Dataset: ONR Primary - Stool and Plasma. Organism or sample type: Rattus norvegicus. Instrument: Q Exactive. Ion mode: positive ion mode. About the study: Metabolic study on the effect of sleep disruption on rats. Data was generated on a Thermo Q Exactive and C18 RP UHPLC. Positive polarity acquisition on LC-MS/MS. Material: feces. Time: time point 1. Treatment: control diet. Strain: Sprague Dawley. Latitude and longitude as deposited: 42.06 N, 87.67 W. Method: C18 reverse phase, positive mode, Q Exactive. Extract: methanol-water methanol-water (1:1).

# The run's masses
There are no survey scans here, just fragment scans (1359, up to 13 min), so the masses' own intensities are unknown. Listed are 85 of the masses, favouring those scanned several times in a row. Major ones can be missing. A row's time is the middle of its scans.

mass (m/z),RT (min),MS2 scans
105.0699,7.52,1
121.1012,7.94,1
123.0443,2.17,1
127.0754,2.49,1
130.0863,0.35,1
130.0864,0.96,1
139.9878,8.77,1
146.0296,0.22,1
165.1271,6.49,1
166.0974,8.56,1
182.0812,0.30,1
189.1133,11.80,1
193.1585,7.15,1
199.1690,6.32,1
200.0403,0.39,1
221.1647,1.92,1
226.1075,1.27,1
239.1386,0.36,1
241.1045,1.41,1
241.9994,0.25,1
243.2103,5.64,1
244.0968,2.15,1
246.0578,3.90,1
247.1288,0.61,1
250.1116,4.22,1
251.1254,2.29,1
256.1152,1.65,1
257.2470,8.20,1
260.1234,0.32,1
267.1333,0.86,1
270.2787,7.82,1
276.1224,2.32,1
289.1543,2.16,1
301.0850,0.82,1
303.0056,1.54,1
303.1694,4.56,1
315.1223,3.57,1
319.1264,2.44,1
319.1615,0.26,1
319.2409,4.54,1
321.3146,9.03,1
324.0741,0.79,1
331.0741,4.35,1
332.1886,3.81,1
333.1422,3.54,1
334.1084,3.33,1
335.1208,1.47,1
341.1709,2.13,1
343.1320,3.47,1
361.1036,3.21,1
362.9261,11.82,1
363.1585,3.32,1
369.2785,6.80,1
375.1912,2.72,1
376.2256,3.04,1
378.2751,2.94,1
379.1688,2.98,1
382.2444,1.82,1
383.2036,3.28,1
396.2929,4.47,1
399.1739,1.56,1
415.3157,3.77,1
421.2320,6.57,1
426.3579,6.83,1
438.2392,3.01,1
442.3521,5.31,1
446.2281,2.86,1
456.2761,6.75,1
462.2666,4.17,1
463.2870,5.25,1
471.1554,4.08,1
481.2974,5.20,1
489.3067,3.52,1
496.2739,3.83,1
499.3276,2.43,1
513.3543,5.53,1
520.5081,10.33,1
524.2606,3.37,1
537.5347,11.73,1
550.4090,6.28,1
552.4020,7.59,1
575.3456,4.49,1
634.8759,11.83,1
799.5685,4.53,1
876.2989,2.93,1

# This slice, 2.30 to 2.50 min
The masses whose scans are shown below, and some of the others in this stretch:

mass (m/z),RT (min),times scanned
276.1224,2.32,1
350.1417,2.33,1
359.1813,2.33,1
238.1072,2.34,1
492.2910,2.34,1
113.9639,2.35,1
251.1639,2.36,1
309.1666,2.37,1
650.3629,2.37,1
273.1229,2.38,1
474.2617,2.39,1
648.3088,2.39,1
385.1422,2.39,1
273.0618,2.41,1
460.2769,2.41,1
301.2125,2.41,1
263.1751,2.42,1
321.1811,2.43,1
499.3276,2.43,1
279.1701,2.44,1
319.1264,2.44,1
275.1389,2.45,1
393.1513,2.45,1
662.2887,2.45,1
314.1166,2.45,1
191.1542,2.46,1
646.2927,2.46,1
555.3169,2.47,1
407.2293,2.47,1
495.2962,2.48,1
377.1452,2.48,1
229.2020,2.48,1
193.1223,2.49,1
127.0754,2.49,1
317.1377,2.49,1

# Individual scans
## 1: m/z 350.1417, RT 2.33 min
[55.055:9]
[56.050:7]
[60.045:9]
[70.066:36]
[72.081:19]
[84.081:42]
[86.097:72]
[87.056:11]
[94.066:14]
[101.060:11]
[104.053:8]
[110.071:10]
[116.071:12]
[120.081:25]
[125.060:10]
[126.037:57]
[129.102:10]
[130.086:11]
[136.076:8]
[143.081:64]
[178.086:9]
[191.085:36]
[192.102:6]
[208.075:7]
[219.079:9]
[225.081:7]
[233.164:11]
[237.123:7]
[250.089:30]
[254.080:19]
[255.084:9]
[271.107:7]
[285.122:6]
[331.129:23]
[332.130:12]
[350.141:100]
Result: By mass alone: 143.081 C6H11N2O2+, 120.081 C8H10N+, 86.097 C5H12N+, 84.081 C5H10N+, 70.066 C4H8N+. Possible markers: 120.081 (phenylalanine immonium), 86.097 (leucine or isoleucine immonium), 84.081 (lysine or pipecolate immonium).

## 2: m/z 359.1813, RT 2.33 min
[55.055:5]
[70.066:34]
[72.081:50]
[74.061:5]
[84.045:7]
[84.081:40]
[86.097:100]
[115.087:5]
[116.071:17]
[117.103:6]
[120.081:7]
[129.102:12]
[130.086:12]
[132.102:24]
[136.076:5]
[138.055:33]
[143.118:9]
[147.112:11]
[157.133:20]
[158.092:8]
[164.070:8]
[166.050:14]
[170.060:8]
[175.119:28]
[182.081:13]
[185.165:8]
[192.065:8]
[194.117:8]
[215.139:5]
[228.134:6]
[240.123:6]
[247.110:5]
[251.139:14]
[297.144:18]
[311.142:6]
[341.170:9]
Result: Ranked ion formulas (unconfirmed): C16H27N2O7+, score 0.45. By mass alone: 138.055 C7H8NO2+, 86.097 C5H12N+, 84.081 C5H10N+, 72.081 C4H10N+, 70.066 C4H8N+. Possible markers: 86.097 (leucine or isoleucine immonium), 84.081 (lysine or pipecolate immonium), 70.066 (proline immonium).

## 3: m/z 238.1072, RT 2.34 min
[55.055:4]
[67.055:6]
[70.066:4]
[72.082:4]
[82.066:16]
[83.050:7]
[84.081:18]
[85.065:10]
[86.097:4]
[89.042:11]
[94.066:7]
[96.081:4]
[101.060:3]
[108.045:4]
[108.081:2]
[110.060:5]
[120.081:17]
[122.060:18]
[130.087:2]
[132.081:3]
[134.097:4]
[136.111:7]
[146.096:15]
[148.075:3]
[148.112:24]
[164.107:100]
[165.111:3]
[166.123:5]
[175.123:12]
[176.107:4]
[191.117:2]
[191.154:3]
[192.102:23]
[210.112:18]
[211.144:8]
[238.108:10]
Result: Peaks explained: 210.112 C11H16NO3+, 192.102 C11H14NO2+, 164.107 C10H14NO+, 148.112 C10H14N+, 122.060 C7H8NO+, 84.081 C5H10N+. Ion C12H16NO4+, likely [M+H]+ of C12H15NO4; structure open. Estimated probability 0.76.

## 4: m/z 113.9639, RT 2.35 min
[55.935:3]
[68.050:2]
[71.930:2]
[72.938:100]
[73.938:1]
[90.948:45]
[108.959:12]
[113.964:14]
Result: Probably not a sample metabolite as such: iron adduct ion, FeC2H4NO+. Estimated probability 0.97.

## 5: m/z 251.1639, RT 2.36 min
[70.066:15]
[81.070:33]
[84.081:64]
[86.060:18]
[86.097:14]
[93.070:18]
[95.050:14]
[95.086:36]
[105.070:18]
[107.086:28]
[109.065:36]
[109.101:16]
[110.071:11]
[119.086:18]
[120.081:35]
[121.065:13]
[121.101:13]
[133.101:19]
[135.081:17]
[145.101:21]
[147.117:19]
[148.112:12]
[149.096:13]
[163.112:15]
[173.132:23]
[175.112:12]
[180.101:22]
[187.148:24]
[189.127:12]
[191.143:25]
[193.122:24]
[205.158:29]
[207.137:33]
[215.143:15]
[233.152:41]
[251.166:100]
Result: Neutral losses: 2 H2O to 215.143, CH2O2 to 205.158, C2H4O2 to 191.143, CH2O2 + H2O to 187.148. By mass alone: 109.065 C7H9O+, 107.086 C8H11+, 95.086 C7H11+, 84.081 C5H10N+, 81.070 C6H9+. Possible markers: 84.081 (lysine or pipecolate immonium).

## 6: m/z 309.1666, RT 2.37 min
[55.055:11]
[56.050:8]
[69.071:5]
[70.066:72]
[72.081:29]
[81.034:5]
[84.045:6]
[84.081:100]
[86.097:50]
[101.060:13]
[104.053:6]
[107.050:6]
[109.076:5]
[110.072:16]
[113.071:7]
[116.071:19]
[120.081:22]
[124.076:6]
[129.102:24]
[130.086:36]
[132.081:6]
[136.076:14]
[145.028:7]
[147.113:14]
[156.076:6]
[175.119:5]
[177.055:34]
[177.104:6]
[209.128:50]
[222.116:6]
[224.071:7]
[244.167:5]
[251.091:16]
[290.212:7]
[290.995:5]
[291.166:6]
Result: Ranked ion formulas (unconfirmed): C13H21N6O3+, score 0.21. By mass alone: 130.086 C6H12NO2+, 86.097 C5H12N+, 84.081 C5H10N+, 72.081 C4H10N+, 70.066 C4H8N+. Possible markers: 86.097 (leucine or isoleucine immonium), 84.081 (lysine or pipecolate immonium), 70.066 (proline immonium).

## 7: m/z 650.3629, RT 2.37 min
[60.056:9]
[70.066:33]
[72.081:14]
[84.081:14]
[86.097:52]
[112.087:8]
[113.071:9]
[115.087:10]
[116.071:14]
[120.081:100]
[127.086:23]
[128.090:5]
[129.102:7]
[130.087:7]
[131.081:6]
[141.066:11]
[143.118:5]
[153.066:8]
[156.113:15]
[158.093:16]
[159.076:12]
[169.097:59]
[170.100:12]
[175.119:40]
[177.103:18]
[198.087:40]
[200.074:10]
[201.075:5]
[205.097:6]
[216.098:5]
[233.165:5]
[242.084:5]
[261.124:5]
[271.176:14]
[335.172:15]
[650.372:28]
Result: By mass alone: 158.093 C6H12N3O2+, 127.086 C6H11N2O+, 120.081 C8H10N+, 86.097 C5H12N+, 70.066 C4H8N+. Possible markers: 120.081 (phenylalanine immonium), 86.097 (leucine or isoleucine immonium), 70.066 (proline immonium).

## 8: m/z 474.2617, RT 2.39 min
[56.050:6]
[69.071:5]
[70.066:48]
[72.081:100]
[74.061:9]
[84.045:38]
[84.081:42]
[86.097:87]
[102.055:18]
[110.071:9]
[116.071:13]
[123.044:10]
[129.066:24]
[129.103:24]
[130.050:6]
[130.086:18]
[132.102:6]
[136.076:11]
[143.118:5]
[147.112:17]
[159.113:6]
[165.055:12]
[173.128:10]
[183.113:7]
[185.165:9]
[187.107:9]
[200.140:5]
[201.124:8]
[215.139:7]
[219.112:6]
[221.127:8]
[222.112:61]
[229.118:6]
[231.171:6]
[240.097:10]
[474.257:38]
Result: Peaks explained: 222.112 C12H16NO3+, 86.097 C5H12N+, 72.081 C4H10N+, 70.066 C4H8N+. Likely Di-dihydrocaffeoyl spermidine, O=C(CCc1ccc(O)c(O)c1)NCCCCNCCCNC(=O)CCc1ccc(O)c(O)c1 or a close isomer (C25H35N3O6, [M+H]+). Estimated probability 0.80.
Structure candidates for C25H35N3O6 [M+H]+, most likely first: Di-dihydrocaffeoyl spermidine, O=C(CCc1ccc(O)c(O)c1)NCCCCNCCCNC(=O)CCc1ccc(O)c(O)c1 49%; NCCCNCCCCN(C(=O)CCc1ccc(O)c(O)c1)C(=O)CCc1ccc(O)c(O)c1 5%; NCCCCN(CCCNC(=O)CCc1ccc(O)c(O)c1)C(=O)CCc1ccc(O)c(O)c1 4%; NCCCN(CCCCNC(=O)CCc1ccc(O)c(O)c1)C(=O)CCc1ccc(O)c(O)c1 3%; not listed 39%

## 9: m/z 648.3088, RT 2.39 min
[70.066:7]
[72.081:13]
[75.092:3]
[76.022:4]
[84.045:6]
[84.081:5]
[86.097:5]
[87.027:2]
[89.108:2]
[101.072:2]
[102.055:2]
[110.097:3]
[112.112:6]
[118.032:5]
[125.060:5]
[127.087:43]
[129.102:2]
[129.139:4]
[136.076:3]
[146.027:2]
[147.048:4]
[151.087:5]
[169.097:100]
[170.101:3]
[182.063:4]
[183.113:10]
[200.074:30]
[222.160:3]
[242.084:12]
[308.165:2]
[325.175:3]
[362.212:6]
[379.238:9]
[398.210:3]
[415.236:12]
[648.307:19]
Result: Ranked ion formulas (unconfirmed): C36H46N3O6S+, score 0.08. By mass alone: 127.087 C6H11N2O+, 112.112 C7H14N+, 84.045 C4H6NO+, 72.081 C4H10N+, 70.066 C4H8N+.

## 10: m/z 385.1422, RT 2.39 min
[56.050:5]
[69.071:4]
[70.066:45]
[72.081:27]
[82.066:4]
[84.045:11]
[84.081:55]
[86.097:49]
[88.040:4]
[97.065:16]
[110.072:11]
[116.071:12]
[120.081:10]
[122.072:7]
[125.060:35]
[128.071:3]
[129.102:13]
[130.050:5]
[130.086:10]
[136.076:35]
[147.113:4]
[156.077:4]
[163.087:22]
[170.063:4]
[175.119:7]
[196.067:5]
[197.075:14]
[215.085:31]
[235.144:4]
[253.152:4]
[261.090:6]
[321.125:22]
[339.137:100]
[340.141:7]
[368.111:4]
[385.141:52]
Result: Ranked ion formulas (unconfirmed): C17H25N2O6S+, score 0.70; C20H22ClN4O2+, score 0.29. If right, neutral C17H24N2O6S, [M+H]+. Under C17H25N2O6S+: assigned product ions: 339.137 C16H23N2O4S+, 86.097 C5H12N+, 84.081 C5H10N+. Neutral losses: CH2O2 to 339.137.

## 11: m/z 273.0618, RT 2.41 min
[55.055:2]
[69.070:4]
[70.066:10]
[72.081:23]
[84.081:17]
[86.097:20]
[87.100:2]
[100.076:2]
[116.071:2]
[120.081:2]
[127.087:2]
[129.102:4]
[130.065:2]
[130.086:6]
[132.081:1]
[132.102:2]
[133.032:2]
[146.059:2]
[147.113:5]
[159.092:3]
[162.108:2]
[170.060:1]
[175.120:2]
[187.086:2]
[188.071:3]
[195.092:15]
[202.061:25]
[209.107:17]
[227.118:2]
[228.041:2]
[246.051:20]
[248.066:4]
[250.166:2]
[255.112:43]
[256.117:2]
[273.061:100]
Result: Best ion formula, uncertain: C12H9N4O4+. This scan alone may not settle the call.

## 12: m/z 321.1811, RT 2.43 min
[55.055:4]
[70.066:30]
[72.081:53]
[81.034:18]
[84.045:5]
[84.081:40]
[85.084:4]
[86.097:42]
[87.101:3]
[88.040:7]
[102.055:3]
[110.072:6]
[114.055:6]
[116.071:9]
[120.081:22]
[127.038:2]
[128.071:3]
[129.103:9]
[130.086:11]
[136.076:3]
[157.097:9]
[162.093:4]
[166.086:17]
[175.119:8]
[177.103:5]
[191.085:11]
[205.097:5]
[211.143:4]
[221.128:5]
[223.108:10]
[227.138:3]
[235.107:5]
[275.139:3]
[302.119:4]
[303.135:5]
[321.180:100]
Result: Assigned product ions: 120.081 C8H10N+, 86.097 C5H12N+, 84.081 C5H10N+, 81.034 C5H5O+, 72.081 C4H10N+, 70.066 C4H8N+. Best ion formula, uncertain: C17H25N2O4+. Estimated probability 0.70.
Structure candidates for C17H24N2O4 [M+H]+, most likely first: CC(=O)NC(CC(C)C)C(=O)NC(Cc1ccccc1)C(=O)O 10%; not listed 90%

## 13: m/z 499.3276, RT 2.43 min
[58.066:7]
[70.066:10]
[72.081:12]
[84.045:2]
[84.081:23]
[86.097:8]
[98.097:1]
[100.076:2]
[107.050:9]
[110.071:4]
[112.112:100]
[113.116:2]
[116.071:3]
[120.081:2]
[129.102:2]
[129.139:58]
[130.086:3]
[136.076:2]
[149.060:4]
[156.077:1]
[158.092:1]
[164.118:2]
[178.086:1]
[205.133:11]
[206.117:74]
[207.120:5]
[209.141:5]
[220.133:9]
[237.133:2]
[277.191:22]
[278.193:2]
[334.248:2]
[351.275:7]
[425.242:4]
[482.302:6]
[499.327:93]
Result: [M+H]+ of C28H42N4O4; a weak lead is O=C(CCc1ccccc1O)NCCCNCCCCNCCCNC(=O)CCc1ccccc1O or something close to it. Estimated probability 0.51. Likely class: Phenols.
Structure candidates for C28H42N4O4 [M+H]+, most likely first: O=C(CCc1ccccc1O)NCCCNCCCCNCCCNC(=O)CCc1ccccc1O 17%; NCCCNCCCCN(CCCNC(=O)CCc1ccc(O)cc1)C(=O)CCc1ccc(O)cc1 (in silico) 7%; O=C(CCc1ccc(O)cc1)NCCCNCCCCNCCCNC(=O)CCc1ccc(O)cc1 4%; not listed 72%

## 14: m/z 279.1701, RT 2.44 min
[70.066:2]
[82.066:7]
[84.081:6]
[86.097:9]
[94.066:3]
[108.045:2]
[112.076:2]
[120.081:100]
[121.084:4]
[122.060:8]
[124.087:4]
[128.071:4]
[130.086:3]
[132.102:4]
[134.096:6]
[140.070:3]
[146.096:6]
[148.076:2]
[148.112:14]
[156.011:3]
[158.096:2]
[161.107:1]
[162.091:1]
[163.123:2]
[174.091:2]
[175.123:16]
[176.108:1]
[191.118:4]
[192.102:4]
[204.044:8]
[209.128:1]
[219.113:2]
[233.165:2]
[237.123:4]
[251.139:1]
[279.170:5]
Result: [M+H]+ of C15H22N2O3; a weak lead is Phenylalanylisoleucine, CCC(C)C(NC(=O)C(N)Cc1ccccc1)C(=O)O or something close to it. Estimated probability 0.53. Likely class: Carboxylic acids and derivatives.

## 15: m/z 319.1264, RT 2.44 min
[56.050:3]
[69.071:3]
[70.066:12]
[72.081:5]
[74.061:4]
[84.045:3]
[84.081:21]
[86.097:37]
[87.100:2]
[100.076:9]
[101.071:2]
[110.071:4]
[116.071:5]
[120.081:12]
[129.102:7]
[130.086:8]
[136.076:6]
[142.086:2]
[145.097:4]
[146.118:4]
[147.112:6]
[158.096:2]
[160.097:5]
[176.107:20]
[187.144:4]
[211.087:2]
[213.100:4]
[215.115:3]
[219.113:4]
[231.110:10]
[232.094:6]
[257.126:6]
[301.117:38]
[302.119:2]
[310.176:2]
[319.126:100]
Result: Best ion formula, uncertain: C14H20N2NaO5+. Another ion of the same compound would help confirm this. Estimated probability 0.69.

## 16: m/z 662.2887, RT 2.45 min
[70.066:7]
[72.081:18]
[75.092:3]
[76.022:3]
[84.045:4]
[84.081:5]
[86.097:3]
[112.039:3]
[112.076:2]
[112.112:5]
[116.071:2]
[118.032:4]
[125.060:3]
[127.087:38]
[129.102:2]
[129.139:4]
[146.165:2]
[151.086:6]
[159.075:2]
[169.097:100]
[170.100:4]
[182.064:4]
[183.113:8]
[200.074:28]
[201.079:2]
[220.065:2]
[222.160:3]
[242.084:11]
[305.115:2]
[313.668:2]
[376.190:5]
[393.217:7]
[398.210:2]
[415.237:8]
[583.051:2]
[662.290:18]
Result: Ranked ion formulas (unconfirmed): C36H44N3O7S+, score 0.10. By mass alone: 127.087 C6H11N2O+, 72.081 C4H10N+, 70.066 C4H8N+.

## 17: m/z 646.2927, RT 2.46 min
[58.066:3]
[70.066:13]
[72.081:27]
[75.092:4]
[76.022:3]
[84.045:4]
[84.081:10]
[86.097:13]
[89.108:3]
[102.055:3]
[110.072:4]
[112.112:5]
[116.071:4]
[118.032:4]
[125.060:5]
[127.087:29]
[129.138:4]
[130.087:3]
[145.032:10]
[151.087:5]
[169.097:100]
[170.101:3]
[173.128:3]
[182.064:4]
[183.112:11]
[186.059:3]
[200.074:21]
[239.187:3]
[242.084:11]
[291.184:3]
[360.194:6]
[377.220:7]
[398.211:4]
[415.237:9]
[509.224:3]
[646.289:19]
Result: By mass alone: 127.087 C6H11N2O+, 86.097 C5H12N+, 84.081 C5H10N+, 72.081 C4H10N+, 70.066 C4H8N+.

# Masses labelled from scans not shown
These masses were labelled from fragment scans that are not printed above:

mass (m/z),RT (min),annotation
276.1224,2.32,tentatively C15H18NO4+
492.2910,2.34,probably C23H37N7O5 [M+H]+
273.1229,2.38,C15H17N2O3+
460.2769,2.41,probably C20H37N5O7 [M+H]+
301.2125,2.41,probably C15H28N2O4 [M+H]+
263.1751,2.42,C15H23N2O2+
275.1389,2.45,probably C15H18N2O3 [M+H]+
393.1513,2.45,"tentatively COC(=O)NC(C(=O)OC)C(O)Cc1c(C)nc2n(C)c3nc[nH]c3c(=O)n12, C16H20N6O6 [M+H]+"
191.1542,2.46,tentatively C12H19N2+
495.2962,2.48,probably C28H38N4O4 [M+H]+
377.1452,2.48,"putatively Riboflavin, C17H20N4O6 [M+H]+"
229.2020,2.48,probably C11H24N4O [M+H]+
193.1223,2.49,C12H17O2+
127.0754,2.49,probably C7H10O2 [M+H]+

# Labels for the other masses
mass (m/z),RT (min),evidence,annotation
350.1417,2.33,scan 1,unknown
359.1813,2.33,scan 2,unknown
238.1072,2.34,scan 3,probably C12H15NO4 [M+H]+
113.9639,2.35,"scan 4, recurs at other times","probably an iron adduct ion (perhaps background, or a peak's tail)"
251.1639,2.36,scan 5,unknown
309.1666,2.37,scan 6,unknown
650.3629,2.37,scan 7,unknown
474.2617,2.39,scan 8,"likely Di-dihydrocaffeoyl spermidine or an isomer, C25H35N3O6 [M+H]+"
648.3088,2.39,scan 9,unknown
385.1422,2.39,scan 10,unknown
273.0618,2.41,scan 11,tentatively C12H9N4O4+
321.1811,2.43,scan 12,tentatively C17H25N2O4+
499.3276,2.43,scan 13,"tentatively O=C(CCc1ccccc1O)NCCCNCCCCNCCCNC(=O)CCc1ccccc1O or an isomer, C28H42N4O4 [M+H]+"
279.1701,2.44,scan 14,"tentatively Phenylalanylisoleucine or an isomer, C15H22N2O3 [M+H]+"
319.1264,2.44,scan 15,tentatively C14H20N2NaO5+
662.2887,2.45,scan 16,unknown
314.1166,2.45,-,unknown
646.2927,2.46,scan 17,unknown
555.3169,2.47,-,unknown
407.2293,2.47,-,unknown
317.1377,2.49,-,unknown